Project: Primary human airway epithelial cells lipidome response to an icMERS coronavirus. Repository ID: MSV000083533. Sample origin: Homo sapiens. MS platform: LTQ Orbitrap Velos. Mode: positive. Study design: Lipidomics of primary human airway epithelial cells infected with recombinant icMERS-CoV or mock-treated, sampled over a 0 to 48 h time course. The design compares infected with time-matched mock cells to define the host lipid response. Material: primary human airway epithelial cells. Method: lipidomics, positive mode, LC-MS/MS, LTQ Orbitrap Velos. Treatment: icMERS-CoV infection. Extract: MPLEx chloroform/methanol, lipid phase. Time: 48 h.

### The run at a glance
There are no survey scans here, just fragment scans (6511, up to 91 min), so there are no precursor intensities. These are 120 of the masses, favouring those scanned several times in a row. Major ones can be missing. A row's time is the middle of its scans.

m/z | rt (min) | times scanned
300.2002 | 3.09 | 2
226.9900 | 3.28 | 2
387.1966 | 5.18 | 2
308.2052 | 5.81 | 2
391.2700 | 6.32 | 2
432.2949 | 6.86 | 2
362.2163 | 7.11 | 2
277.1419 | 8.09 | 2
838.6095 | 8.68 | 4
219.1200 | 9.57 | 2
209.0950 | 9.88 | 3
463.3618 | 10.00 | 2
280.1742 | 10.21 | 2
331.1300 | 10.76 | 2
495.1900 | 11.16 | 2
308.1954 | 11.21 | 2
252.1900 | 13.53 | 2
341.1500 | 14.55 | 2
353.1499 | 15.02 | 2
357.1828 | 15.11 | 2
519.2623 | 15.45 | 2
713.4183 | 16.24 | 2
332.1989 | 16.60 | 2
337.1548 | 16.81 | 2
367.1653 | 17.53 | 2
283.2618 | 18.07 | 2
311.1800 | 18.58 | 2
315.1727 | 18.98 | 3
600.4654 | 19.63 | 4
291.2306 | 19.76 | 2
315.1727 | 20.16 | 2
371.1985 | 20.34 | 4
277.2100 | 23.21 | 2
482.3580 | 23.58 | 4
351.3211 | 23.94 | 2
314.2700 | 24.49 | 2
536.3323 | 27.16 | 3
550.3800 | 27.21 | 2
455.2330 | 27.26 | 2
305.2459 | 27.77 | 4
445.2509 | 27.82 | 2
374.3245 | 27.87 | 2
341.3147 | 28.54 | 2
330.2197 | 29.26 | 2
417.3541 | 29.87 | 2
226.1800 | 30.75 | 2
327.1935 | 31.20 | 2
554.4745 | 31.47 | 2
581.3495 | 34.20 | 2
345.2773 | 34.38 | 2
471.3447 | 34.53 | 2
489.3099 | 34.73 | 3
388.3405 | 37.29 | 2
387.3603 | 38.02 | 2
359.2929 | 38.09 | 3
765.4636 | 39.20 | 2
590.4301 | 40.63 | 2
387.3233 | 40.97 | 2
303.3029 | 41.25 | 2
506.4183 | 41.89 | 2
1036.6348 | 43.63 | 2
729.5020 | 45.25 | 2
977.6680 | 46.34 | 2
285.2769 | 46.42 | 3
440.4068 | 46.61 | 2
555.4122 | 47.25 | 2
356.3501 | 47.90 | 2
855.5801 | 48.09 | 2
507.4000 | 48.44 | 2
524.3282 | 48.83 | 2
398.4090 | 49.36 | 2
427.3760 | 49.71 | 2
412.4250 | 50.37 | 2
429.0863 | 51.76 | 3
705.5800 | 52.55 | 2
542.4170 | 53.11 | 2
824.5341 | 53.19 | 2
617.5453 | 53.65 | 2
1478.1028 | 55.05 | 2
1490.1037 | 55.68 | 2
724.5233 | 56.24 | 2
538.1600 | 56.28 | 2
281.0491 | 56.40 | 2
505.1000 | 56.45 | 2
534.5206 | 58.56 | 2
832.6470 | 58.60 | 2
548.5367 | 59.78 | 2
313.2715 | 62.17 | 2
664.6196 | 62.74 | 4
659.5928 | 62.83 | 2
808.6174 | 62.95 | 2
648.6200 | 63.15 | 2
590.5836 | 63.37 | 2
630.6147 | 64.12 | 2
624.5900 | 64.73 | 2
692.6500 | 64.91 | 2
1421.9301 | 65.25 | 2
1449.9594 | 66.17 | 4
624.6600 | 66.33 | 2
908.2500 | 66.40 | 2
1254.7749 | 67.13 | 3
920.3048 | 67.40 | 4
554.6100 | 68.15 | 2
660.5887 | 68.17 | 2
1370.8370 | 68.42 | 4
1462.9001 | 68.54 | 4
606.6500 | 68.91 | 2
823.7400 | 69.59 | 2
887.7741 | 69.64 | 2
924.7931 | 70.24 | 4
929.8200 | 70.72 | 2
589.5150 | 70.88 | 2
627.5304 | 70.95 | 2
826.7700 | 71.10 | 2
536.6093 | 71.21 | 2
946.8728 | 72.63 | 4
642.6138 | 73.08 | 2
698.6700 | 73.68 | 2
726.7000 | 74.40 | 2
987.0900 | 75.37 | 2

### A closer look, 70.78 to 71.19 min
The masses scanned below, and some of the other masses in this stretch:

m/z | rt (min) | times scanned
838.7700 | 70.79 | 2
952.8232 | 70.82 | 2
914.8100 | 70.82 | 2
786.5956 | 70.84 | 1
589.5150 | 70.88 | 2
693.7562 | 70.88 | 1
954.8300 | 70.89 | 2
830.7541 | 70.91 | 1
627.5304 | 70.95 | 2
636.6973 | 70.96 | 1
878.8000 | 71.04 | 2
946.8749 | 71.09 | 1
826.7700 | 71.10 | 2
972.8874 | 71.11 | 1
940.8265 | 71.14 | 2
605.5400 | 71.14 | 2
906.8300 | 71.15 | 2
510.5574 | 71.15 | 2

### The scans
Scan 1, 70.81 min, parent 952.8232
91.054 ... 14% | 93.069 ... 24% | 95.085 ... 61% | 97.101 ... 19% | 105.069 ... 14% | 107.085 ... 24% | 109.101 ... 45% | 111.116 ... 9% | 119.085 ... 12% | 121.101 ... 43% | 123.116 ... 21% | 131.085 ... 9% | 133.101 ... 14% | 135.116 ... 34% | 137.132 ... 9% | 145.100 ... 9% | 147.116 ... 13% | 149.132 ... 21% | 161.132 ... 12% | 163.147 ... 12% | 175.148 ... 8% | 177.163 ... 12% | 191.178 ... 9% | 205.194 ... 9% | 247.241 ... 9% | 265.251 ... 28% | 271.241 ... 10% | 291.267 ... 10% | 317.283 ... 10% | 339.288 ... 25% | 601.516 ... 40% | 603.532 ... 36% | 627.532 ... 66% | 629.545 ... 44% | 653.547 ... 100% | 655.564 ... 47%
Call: [M+NH4]+ of TG 58:6, C61H106O6 (rule-based lipid annotation).
Assigned peaks:
  655.564: C43H75O4+
  653.547: C43H73O4+
  629.545: C41H73O4+
  627.532: C41H71O4+
  603.532: C39H71O4+
  601.516: C39H69O4+
  339.288: C21H39O3+
  317.283: C22H37O+
  291.267: C20H35O+
  271.241: C20H31+
  265.251: C18H33O+
  247.241: C18H31+
  205.194: C15H25+
  191.178: C14H23+
  177.163: C13H21+
  175.148: C13H19+
  163.147: C12H19+
  161.132: C12H17+
  149.132: C11H17+
  147.116: C11H15+
  145.100: C11H13+
  137.132: C10H17+
  135.116: C10H15+
  133.101: C10H13+
  131.085: C10H11+
  123.116: C9H15+
  121.101: C9H13+
  119.085: C9H11+
  111.116: C8H15+
  109.101: C8H13+
  107.085: C8H11+
  105.069: C8H9+
  97.101: C7H13+
  95.085: C7H11+
  93.069: C7H9+
  91.054: C7H7+

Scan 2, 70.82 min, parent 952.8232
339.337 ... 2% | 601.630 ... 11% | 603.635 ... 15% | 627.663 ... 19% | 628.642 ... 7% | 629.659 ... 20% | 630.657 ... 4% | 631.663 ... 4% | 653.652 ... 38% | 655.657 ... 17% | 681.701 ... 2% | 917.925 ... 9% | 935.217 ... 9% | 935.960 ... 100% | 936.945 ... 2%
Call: Best ion formula, uncertain: C61H110NO6+. A better scan would help confirm this.

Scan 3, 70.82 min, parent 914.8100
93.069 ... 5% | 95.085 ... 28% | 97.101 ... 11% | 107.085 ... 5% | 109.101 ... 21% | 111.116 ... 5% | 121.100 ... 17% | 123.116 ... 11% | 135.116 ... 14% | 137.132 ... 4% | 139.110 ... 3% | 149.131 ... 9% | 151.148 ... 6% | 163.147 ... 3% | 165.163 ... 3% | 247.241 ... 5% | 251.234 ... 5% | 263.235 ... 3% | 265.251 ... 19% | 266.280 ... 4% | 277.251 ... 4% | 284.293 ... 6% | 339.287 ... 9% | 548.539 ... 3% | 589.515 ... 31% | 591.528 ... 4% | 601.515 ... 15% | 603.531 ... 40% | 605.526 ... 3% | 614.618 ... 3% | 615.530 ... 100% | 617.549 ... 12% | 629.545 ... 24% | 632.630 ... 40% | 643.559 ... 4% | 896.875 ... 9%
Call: The ion is C58H108NO6+. (p = 1.00). Class: Glycerolipids.
Assigned peaks:
  643.559: C42H75O4+
  632.630: C42H82NO2+
  629.545: C41H73O4+
  617.549: C40H73O4+
  615.530: C40H71O4+
  603.531: C39H71O4+
  601.515: C39H69O4+
  589.515: C38H69O4+
  339.287: C21H39O3+
  284.293: C18H38NO+
  265.251: C18H33O+
  247.241: C18H31+
  151.148: C11H19+
  149.131: C11H17+
  135.116: C10H15+
  123.116: C9H15+
  121.100: C9H13+
  111.116: C8H15+
  109.101: C8H13+
  107.085: C8H11+
  97.101: C7H13+
  95.085: C7H11+
  93.069: C7H9+

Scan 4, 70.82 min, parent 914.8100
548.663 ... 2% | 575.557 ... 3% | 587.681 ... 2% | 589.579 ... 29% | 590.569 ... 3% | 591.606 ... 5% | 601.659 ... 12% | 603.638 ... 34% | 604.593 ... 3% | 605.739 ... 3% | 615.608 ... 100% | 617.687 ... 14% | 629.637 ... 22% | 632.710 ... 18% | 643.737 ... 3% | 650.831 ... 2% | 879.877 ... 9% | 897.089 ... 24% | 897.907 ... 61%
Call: Best ion formula, uncertain: C58H108NO6+.

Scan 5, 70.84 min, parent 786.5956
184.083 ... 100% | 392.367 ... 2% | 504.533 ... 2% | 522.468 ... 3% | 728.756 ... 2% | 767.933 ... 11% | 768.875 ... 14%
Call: Best ion formula, uncertain: C44H85NO8P+. A better scan would help confirm this.

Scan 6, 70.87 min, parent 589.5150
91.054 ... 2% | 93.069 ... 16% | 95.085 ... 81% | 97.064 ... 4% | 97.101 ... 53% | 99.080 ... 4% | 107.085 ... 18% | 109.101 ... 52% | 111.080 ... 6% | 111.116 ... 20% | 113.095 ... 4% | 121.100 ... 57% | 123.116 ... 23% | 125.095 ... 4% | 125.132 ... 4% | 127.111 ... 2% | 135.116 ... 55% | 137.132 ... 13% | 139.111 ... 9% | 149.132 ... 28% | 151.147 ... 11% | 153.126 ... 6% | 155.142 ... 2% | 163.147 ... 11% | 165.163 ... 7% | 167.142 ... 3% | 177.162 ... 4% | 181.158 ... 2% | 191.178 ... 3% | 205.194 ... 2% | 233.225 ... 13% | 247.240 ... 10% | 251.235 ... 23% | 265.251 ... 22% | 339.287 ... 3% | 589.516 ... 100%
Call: C38H69O4+; most likely C38H70O5 as [M+H-H2O]+. No structure assigned. (p = 0.94). Class: Glycerolipids.
Assigned peaks:
  589.516: C38H69O4+ precursor
  265.251: C18H33O+
  251.235: C17H31O+
  247.240: C18H31+
  233.225: C17H29+
  177.162: C13H21+
  165.163: C12H21+
  163.147: C12H19+
  153.126: C10H17O+
  151.147: C11H19+
  149.132: C11H17+
  139.111: C9H15O+
  137.132: C10H17+
  135.116: C10H15+
  125.132: C9H17+
  125.095: C8H13O+
  123.116: C9H15+
  121.100: C9H13+
  113.095: C7H13O+
  111.116: C8H15+
  111.080: C7H11O+
  109.101: C8H13+
  107.085: C8H11+
  99.080: C6H11O+
  97.101: C7H13+
  97.064: C6H9O+
  95.085: C7H11+
  93.069: C7H9+

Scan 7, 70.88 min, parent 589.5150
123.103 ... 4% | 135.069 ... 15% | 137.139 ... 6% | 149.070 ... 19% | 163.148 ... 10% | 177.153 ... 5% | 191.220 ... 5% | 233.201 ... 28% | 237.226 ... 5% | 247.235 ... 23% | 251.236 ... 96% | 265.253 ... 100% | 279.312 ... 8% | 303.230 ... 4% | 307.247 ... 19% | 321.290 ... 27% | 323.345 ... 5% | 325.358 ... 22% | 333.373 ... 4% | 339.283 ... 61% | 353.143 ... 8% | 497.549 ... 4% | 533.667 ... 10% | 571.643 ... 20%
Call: Best ion formula, uncertain: C38H69O4+.

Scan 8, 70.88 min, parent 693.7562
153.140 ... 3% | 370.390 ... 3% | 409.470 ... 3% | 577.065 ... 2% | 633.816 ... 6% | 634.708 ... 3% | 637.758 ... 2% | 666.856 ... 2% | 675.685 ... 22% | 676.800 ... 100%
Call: Reads as inorganic or metal-containing ion. (p = 0.65)

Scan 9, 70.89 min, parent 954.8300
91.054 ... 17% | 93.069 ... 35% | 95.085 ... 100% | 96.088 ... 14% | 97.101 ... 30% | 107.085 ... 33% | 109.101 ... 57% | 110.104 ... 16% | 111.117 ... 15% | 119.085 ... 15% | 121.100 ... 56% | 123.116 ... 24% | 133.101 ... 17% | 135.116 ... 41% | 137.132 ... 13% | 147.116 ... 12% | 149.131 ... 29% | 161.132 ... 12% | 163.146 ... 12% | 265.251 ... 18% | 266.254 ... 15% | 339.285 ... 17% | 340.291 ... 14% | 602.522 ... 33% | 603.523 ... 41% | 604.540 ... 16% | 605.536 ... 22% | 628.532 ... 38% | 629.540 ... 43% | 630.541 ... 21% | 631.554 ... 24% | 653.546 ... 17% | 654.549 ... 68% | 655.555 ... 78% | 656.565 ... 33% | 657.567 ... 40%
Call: Best ion formula, uncertain: C61H110NO6+. What was isolated is the M+2 isotope of that ion. (p = 0.71)

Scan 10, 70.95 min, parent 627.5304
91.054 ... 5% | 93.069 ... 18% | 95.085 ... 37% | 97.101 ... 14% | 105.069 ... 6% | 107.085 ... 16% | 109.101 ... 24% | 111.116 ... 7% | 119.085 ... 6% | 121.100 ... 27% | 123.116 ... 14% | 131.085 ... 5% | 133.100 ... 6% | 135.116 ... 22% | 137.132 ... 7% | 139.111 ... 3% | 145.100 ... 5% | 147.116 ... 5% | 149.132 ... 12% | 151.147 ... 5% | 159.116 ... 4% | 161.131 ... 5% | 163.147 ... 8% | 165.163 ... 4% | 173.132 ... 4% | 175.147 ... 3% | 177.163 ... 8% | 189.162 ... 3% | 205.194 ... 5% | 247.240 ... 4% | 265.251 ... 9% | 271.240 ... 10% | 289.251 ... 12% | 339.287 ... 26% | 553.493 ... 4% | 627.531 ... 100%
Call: C41H71O4+; most likely C41H72O5 as [M+H-H2O]+. No structure assigned. (p = 0.98). Class: Glycerolipids.
Assigned peaks:
  627.531: C41H71O4+ precursor
  553.493: C38H65O2+ (C3H6O2 lost)
  339.287: C21H39O3+
  289.251: C20H33O+
  271.240: C20H31+
  265.251: C18H33O+
  247.240: C18H31+
  205.194: C15H25+
  189.162: C14H21+
  177.163: C13H21+
  175.147: C13H19+
  173.132: C13H17+
  165.163: C12H21+
  163.147: C12H19+
  161.131: C12H17+
  159.116: C12H15+
  151.147: C11H19+
  149.132: C11H17+
  147.116: C11H15+
  145.100: C11H13+
  139.111: C9H15O+
  137.132: C10H17+
  135.116: C10H15+
  133.100: C10H13+
  131.085: C10H11+
  123.116: C9H15+
  121.100: C9H13+
  119.085: C9H11+
  111.116: C8H15+
  109.101: C8H13+
  107.085: C8H11+
  105.069: C8H9+
  97.101: C7H13+
  95.085: C7H11+
  93.069: C7H9+
  91.054: C7H7+

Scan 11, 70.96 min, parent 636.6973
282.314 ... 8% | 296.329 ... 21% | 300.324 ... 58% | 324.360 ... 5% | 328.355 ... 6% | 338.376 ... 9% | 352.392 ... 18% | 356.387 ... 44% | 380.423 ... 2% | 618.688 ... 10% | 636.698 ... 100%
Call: Best ion formula, uncertain: C43H90NO+. (p = 0.66).
Assigned peaks:
  636.698: C43H90NO+ precursor
  618.688: C43H88N+ (H2O lost)
  356.387: C23H50NO+
  352.392: C24H50N+
  338.376: C23H48N+
  328.355: C21H46NO+
  324.360: C22H46N+
  300.324: C19H42NO+
  296.329: C20H42N+
  282.314: C19H40N+

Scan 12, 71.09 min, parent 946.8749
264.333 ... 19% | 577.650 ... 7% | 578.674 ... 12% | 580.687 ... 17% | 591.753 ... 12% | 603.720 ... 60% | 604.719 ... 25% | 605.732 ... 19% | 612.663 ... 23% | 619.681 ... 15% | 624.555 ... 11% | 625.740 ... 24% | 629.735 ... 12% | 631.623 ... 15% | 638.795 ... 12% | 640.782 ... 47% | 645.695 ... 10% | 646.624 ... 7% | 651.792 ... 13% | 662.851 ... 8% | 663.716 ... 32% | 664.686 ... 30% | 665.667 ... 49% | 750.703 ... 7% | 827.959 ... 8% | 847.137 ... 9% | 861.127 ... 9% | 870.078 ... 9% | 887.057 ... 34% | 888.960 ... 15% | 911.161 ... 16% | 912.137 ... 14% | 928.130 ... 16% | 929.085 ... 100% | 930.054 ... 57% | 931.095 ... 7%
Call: Best ion formula, uncertain: C60H116NO6+.

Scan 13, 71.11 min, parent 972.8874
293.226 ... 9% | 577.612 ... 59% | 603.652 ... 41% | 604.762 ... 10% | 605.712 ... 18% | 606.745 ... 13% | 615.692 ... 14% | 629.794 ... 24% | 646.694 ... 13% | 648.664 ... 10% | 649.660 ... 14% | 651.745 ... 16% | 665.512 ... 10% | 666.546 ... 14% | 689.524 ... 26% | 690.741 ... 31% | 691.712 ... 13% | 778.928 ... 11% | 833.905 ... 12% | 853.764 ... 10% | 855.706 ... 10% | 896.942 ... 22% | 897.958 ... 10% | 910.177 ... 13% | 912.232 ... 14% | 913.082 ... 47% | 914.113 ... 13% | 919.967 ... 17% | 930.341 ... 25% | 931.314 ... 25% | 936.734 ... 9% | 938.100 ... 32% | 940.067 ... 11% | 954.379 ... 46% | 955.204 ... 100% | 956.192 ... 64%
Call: Best ion formula, uncertain: C62H118NO6+.

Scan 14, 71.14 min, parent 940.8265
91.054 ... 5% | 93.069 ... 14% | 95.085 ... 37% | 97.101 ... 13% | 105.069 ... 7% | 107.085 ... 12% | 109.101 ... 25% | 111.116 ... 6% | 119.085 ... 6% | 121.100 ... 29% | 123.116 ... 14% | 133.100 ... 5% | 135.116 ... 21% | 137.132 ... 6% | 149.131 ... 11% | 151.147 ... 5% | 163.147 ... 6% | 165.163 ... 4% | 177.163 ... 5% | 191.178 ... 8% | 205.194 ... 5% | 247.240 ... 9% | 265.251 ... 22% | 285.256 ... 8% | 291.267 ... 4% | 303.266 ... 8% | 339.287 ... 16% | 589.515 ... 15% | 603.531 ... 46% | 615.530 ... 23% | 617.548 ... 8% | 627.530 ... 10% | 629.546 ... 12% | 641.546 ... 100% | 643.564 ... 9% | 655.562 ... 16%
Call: Level 3: TG 57:5 | C60H106O6 | [M+NH4]+.
Assigned peaks:
  655.562: C43H75O4+
  643.564: C42H75O4+
  641.546: C42H73O4+
  629.546: C41H73O4+
  627.530: C41H71O4+
  617.548: C40H73O4+
  615.530: C40H71O4+
  603.531: C39H71O4+
  589.515: C38H69O4+
  339.287: C21H39O3+
  303.266: C21H35O+
  291.267: C20H35O+
  285.256: C21H33+
  265.251: C18H33O+
  247.240: C18H31+
  205.194: C15H25+
  191.178: C14H23+
  177.163: C13H21+
  165.163: C12H21+
  163.147: C12H19+
  151.147: C11H19+
  149.131: C11H17+
  137.132: C10H17+
  135.116: C10H15+
  133.100: C10H13+
  123.116: C9H15+
  121.100: C9H13+
  119.085: C9H11+
  111.116: C8H15+
  109.101: C8H13+
  107.085: C8H11+
  105.069: C8H9+
  97.101: C7H13+
  95.085: C7H11+
  93.069: C7H9+
  91.054: C7H7+

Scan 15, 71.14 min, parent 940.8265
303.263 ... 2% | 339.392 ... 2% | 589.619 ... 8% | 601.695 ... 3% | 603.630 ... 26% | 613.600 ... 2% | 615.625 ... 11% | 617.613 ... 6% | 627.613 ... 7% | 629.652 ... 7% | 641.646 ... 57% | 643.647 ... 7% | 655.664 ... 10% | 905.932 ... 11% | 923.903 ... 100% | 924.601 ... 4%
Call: Best ion formula, uncertain: C60H110NO6+. Much of the strong signal is not assigned to this ion.

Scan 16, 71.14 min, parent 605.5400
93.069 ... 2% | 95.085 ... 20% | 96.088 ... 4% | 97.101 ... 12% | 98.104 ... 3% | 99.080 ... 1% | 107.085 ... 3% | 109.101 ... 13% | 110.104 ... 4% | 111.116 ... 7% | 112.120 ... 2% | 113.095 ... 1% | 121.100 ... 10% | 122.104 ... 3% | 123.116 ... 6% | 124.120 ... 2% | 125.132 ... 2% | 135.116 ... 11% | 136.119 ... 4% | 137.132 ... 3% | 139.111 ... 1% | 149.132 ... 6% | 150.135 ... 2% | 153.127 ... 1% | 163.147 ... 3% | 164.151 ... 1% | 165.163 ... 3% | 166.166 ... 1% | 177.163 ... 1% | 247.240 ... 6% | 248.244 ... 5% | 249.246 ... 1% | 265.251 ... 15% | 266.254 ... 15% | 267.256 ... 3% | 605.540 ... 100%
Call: Small ions: 165.163 C12H21+, 163.147 C12H19+, 153.127 C10H17O+, 149.132 C11H17+, 137.132 C10H17+, 135.116 C10H15+, 125.132 C9H17+, 123.116 C9H15+, 121.100 C9H13+, 111.116 C8H15+, 109.101 C8H13+, 107.085 C8H11+, 97.101 C7H13+, 95.085 C7H11+, 93.069 C7H9+.

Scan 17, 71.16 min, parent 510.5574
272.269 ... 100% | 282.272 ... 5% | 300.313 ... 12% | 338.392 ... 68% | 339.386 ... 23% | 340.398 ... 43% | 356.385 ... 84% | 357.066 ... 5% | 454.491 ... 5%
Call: The ion is C34H72NO+. A better scan would help confirm this.

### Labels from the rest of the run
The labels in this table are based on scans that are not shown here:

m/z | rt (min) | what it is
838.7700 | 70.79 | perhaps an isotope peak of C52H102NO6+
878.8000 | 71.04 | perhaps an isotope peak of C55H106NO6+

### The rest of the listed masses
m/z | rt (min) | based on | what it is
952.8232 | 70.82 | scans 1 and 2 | TG 58:6, C61H106O6 [M+NH4]+
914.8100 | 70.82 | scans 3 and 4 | C58H108NO6+
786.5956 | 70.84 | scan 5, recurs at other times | tentatively C44H85NO8P+ (perhaps background, or a peak's tail)
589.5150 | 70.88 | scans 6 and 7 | probably C38H70O5 [M+H-H2O]+
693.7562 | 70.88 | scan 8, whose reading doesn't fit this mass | unlabelled
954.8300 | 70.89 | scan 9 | perhaps an isotope peak of C61H110NO6+
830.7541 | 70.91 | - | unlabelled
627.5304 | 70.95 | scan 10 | probably C41H72O5 [M+H-H2O]+
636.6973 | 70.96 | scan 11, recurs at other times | tentatively C43H90NO+ (perhaps background, or a peak's tail)
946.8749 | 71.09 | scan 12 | tentatively C60H116NO6+
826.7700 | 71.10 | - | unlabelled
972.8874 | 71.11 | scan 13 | tentatively C62H118NO6+
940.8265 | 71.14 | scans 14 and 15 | TG 57:5, C60H106O6 [M+NH4]+
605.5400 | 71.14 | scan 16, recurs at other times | unlabelled (perhaps background, or a peak's tail)
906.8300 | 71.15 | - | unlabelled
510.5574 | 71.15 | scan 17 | probably C34H72NO+